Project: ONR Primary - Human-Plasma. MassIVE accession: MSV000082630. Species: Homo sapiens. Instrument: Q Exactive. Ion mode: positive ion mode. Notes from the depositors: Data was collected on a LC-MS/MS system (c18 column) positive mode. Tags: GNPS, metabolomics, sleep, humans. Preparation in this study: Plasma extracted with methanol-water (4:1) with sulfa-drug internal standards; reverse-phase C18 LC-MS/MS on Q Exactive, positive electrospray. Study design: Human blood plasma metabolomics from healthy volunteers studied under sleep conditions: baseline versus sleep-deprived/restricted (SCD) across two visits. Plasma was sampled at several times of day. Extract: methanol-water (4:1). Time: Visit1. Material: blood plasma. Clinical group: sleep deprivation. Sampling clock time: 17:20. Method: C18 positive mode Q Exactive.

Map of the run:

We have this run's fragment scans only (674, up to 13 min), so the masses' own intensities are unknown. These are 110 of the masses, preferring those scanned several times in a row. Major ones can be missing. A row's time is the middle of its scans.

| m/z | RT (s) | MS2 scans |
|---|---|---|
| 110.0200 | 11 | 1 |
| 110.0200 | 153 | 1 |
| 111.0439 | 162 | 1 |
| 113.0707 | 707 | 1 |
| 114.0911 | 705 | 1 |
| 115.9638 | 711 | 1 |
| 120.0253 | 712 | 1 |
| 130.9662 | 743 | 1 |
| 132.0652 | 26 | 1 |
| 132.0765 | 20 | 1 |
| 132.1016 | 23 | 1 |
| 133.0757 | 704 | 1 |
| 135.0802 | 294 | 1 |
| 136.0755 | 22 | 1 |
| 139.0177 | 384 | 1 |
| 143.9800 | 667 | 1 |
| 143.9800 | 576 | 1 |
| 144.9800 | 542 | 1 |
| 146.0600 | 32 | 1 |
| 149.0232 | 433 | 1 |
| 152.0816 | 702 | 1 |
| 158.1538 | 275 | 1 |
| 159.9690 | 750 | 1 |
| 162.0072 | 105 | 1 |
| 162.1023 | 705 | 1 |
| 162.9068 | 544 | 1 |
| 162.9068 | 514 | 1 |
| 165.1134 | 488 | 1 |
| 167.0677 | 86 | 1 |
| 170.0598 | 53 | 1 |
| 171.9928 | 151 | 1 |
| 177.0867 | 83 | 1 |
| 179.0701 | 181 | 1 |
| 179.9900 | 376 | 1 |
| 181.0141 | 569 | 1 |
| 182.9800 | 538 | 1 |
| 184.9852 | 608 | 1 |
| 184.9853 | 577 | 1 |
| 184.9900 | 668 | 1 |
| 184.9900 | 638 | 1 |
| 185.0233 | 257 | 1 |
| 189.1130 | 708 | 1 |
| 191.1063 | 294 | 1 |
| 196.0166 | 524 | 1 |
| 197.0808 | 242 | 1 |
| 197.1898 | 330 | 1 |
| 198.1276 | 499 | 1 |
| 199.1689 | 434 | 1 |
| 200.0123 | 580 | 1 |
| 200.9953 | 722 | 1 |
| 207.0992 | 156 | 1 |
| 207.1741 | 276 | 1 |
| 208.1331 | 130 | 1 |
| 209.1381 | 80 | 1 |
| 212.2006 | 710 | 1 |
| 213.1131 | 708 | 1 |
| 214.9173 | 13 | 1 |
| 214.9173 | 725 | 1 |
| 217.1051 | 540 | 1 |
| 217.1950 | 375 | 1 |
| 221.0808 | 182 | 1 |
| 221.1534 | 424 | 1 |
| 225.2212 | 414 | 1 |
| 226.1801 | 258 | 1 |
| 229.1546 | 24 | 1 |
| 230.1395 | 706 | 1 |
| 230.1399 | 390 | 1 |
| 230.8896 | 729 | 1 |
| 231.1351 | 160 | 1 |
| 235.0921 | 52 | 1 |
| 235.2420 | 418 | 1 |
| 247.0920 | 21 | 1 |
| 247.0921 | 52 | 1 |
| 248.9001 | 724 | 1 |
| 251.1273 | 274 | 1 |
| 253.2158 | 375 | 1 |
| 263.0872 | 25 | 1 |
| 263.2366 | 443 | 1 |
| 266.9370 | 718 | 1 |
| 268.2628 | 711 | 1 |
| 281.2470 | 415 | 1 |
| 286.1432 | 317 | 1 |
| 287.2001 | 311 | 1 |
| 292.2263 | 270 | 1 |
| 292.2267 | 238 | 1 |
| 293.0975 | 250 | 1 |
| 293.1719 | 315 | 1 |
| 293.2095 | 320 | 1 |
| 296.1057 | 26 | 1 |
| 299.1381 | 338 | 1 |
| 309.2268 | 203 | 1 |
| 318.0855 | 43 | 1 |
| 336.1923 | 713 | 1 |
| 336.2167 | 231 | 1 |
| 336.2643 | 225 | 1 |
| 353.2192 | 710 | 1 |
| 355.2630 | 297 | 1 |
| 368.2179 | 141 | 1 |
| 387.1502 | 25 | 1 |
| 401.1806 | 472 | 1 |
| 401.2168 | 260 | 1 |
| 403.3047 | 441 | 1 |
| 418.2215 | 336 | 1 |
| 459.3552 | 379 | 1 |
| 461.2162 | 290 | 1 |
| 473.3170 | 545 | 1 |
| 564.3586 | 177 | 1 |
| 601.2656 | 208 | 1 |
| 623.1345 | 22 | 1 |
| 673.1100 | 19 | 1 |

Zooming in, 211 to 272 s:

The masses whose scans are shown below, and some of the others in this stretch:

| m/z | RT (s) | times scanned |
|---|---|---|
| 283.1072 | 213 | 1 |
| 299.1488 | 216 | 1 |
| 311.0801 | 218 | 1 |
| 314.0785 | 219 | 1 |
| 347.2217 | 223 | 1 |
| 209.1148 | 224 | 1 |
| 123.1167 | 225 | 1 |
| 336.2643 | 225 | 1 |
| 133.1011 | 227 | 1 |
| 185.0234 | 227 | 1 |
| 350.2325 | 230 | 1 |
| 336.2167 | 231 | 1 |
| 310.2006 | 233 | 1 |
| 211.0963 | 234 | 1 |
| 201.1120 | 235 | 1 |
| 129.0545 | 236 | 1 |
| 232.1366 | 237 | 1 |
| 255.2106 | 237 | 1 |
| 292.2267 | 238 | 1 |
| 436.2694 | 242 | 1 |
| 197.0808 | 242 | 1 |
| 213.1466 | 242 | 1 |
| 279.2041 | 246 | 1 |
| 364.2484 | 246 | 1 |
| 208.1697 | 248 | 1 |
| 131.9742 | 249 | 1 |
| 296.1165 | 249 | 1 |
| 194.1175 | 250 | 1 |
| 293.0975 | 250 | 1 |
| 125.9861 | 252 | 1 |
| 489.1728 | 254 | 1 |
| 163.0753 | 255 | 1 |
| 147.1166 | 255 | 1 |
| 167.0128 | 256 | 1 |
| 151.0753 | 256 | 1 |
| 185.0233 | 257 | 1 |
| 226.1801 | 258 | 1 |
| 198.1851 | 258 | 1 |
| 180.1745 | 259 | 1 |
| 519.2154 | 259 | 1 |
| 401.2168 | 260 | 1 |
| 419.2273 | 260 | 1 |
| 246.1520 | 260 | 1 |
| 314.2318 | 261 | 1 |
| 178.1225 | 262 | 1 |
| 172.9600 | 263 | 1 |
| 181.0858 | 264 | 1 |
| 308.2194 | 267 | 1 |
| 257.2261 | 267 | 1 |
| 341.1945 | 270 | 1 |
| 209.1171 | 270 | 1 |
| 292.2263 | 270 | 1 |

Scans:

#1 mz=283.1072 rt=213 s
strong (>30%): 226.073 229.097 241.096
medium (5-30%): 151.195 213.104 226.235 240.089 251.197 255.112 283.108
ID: Ion formula probably C16H15N2O3+. Another ion of the same compound would help confirm this.
Peak formulas, by exact mass:
226.073 C13H10N2O2+•
229.097 C13H13N2O2+
241.096 C14H13N2O2+
255.112 C15H15N2O2+
283.108 C16H15N2O3+ (precursor)

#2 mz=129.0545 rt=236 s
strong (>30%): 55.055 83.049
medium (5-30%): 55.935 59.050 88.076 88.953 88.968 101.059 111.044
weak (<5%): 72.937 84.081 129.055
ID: Composition C6H9O3+; not identified further. May be an in-source fragment.
Peak formulas, by exact mass:
55.055 C4H7+
59.050 C3H7O+
83.049 C5H7O+
101.059 C5H9O2+
111.044 C6H7O2+
129.055 C6H9O3+ (precursor)

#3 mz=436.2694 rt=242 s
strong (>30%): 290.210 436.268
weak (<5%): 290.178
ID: Composition C24H38NO6+; not identified further. A better scan would help confirm this.
Peak formulas, by exact mass:
290.210 C18H28NO2+
436.268 C24H38NO6+ (precursor)

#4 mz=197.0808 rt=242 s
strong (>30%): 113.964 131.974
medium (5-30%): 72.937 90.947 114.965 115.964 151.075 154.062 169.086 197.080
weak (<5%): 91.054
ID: C10H13O4+; most likely C10H12O4 as [M+H]+. No structure assigned. Some main peaks are unassigned, so the spectrum may be mixed.

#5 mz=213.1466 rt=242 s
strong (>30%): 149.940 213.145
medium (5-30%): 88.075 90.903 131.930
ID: Likely inorganic or metal-containing ion. A better scan would help confirm this.

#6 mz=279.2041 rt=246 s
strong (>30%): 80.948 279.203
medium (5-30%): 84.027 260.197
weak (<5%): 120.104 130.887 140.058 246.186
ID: Ion formula probably C14H28N2NaO2+. Another ion of the same compound would help confirm this.

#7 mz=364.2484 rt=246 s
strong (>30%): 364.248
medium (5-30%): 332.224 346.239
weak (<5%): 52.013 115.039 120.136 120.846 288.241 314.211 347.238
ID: Composition C21H34NO4+; not identified further. A better scan would help confirm this.

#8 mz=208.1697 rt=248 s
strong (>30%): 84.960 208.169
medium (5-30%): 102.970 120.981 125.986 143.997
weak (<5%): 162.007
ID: Ion formula probably C13H22NO+. A better scan would help confirm this. Some main peaks are unassigned, so the spectrum may be mixed.

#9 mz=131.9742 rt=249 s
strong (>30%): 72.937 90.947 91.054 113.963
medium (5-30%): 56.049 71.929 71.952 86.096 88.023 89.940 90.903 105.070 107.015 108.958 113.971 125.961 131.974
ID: Likely inorganic or metal-containing ion.

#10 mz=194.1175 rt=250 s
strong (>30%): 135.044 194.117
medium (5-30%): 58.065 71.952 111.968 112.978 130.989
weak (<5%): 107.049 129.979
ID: C11H16NO2+; most likely C11H16NO2 as [M]+. No structure assigned.
Peak formulas, by exact mass:
58.065 C3H8N+
107.049 C7H7O+
135.044 C8H7O2+
194.117 C11H16NO2+ (precursor)
Candidates for C11H16NO2 [M]+, with the chance of each:
(4-carboxyphenyl)methyl-trimethylazanium, C[N+](C)(C)Cc1ccc(C(=O)O)cc1 (0.48)
(3-carboxyphenyl)methyl-trimethylazanium, C[N+](C)(C)Cc1cccc(C(=O)O)c1 (0.03)
none of these (0.49)

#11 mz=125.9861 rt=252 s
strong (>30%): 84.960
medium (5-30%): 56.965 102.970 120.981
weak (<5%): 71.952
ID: Likely calcium adduct ion: CaC3H4NO2+.

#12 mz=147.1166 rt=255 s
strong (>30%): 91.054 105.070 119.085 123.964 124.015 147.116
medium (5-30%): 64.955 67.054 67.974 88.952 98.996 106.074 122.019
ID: Ion formula probably C11H15+. A better scan would help confirm this.
Peak formulas, by exact mass:
67.054 C5H7+
91.054 C7H7+
105.070 C8H9+
119.085 C9H11+
147.116 C11H15+ (precursor)

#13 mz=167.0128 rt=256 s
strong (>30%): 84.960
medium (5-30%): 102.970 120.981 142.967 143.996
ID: Likely inorganic or metal-containing ion.

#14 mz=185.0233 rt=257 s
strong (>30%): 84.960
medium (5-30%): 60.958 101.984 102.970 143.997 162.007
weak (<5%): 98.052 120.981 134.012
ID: Likely calcium adduct ion: CaC5H9N2O3+.

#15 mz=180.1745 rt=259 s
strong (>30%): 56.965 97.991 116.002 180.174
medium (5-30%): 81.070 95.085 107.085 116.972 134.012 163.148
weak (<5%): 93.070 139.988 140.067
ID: Composition C12H22N+; not identified further. May be an in-source fragment. Some main peaks are unassigned, so the spectrum may be mixed.

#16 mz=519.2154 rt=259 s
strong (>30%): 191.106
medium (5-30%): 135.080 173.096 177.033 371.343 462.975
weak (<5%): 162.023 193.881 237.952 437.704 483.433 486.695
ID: Ranked ion formulas (unconfirmed): C34H31O5+ 0.67. Assuming C34H31O5+: assigned ions: 191.106 C12H15O2+, 173.096 C12H13O+, 135.080 C9H11O+. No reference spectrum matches.

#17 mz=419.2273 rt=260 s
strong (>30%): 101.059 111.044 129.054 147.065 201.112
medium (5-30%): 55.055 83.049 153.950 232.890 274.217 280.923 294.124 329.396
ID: Tentatively (AA-BD)2 linear, O=C(O)CCCCC(=O)OCCCCOC(=O)CCCCC(=O)OCCCCO (C20H34O9, [M+H]+).
Peak formulas, by exact mass:
55.055 C4H7+
83.049 C5H7O+
101.059 C5H9O2+
111.044 C6H7O2+
129.054 C6H9O3+
147.065 C6H11O4+
201.112 C10H17O4+
Candidates for C20H34O9 [M+H]+, with the chance of each:
(AA-BD)2 linear, O=C(O)CCCCC(=O)OCCCCOC(=O)CCCCC(=O)OCCCCO (0.60)
none of these (0.40)

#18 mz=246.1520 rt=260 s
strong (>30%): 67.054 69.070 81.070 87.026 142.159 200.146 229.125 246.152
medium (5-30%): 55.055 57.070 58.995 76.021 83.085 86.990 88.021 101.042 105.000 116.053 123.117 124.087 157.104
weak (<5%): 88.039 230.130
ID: Likely 2-octyl-1,3-thiazolidine-4-carboxylic acid, CCCCCCCCC1NC(C(=O)O)CS1 (C12H23NO2S, [M+H]+). Likely class: Carboxylic acids and derivatives.
Peak formulas, by exact mass:
55.055 C4H7+
57.070 C4H9+ (piece *CCCC)
58.995 C2H3S+
67.054 C5H7+
69.070 C5H9+
76.021 C2H6NS+
81.070 C6H9+
83.085 C6H11+
86.990 C3H3OS+
87.026 C4H7S+
88.021 C3H6NS+
88.039 C3H6NO2+
101.042 C5H9S+
105.000 C3H5O2S+
116.053 C5H10NS+
123.117 C9H15+
142.159 C9H20N+
157.104 C9H17S+
200.146 C11H22NS+
229.125 C12H21O2S+
246.152 C12H24NO2S+ (precursor)
Candidates for C12H23NO2S [M+H]+, with the chance of each:
2-octyl-1,3-thiazolidine-4-carboxylic acid, CCCCCCCCC1NC(C(=O)O)CS1 (0.70)
none of these (0.30)

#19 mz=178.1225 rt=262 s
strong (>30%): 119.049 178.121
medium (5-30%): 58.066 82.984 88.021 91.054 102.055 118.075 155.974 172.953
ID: Composition C11H16NO+; not identified further. A better scan would help confirm this.
Peak formulas, by exact mass:
58.066 C3H8N+
91.054 C7H7+
119.049 C8H7O+
178.121 C11H16NO+ (precursor)
Candidates for C11H16NO [M]+, with the chance of each:
(2-formylphenyl)methyl-trimethylazanium, C[N+](C)(C)Cc1ccccc1C=O (0.26)
trimethyl(phenacyl)azanium, C[N+](C)(C)CC(=O)c1ccccc1 (0.15)
trimethyl-(4-methylbenzoyl)azanium, Cc1ccc(C(=O)[N+](C)(C)C)cc1 (0.06)
[(E)-2-(4-hydroxyphenyl)ethenyl]-trimethylazanium, C[N+](C)(C)C=Cc1ccc(O)cc1 (0.04)
(3-formylphenyl)methyl-trimethylazanium, C[N+](C)(C)Cc1cccc(C=O)c1 (0.04)
none of these (0.45)

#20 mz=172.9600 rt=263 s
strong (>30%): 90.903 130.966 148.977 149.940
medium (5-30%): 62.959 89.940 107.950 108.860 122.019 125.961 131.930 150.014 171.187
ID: Likely inorganic or metal-containing ion.

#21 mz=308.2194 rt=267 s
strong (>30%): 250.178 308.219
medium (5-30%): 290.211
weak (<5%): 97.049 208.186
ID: Ion formula probably C16H31NNaO3+.
Peak formulas, by exact mass:
250.178 C13H25NNaO2+
308.219 C16H31NNaO3+ (precursor)

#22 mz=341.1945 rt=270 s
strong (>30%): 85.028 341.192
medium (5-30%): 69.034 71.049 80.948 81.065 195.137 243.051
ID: Precursor loses C6H10O4 to 195.137. Fragments with one fitting formula: 85.028 C4H5O2+, 71.049 C4H7O+, 69.034 C4H5O+. Ranked ion formulas (unconfirmed): C18H29O6+ 0.28. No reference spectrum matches.

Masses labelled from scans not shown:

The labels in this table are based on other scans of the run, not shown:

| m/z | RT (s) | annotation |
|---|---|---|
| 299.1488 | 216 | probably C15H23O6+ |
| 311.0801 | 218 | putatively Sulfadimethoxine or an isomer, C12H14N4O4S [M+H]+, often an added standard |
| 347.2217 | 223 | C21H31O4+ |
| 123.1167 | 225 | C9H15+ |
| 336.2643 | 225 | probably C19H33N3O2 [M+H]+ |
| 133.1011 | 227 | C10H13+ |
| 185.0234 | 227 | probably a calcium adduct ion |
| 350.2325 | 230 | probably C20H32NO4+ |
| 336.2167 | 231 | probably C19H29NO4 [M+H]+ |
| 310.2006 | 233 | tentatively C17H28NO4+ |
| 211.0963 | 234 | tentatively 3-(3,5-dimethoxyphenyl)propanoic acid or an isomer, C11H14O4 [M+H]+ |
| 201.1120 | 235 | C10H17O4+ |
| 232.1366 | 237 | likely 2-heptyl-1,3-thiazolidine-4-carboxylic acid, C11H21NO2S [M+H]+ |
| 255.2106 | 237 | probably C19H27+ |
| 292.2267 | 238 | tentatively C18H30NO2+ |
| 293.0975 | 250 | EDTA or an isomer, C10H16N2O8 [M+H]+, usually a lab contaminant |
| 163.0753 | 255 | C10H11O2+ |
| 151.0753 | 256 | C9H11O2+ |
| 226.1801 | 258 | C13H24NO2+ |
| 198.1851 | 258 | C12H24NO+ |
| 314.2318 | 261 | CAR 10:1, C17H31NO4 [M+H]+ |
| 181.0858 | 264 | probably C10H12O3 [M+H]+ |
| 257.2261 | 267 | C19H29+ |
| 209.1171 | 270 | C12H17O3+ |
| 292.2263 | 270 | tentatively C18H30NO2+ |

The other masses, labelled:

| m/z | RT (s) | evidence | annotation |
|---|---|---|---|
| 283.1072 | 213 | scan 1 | tentatively C16H15N2O3+ |
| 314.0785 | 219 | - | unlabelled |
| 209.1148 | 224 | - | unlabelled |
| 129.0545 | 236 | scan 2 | C6H9O3+ |
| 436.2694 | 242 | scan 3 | probably C24H38NO6+ |
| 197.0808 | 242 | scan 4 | probably C10H12O4 [M+H]+ (the spectrum may be mixed) |
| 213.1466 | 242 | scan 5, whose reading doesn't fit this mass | unlabelled |
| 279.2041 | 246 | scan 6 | tentatively C14H28N2NaO2+ |
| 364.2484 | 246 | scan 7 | probably C21H34NO4+ |
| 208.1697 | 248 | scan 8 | tentatively C13H22NO+ (the spectrum may be mixed) |
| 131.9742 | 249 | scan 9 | probably an inorganic or metal-containing ion |
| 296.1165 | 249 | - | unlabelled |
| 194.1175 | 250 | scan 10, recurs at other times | probably C11H16NO2 [M]+ (perhaps background, or a peak's tail) |
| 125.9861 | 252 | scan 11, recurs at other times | probably a calcium adduct ion (perhaps background, or a peak's tail) |
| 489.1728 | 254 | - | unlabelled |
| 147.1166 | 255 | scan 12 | tentatively C11H15+ |
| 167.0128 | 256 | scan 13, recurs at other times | probably an inorganic or metal-containing ion (perhaps background, or a peak's tail) |
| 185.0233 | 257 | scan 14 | probably a calcium adduct ion |
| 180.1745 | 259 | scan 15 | probably C12H22N+ (the spectrum may be mixed) |
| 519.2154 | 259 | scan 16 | unlabelled |
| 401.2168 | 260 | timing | probably [M+H-H2O]+ of the molecule that gives 419.2273 (tentatively (AA-BD)2 linear), usually a lab contaminant |
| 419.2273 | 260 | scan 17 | tentatively (AA-BD)2 linear, C20H34O9 [M+H]+, usually a lab contaminant |
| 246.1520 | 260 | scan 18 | likely 2-octyl-1,3-thiazolidine-4-carboxylic acid, C12H23NO2S [M+H]+ |
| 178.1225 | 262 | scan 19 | probably C11H16NO+ |
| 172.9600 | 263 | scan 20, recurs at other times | probably an inorganic or metal-containing ion (perhaps background, or a peak's tail) |
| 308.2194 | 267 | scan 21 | tentatively C16H31NNaO3+ |
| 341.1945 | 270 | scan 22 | unlabelled |

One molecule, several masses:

- At 260 s, 2 masses probably come from one molecule, tentatively (AA-BD)2 linear (C20H34O9), usually a lab contaminant: 419.2273 [M+H]+ and 401.2168 [M+H-H2O]+.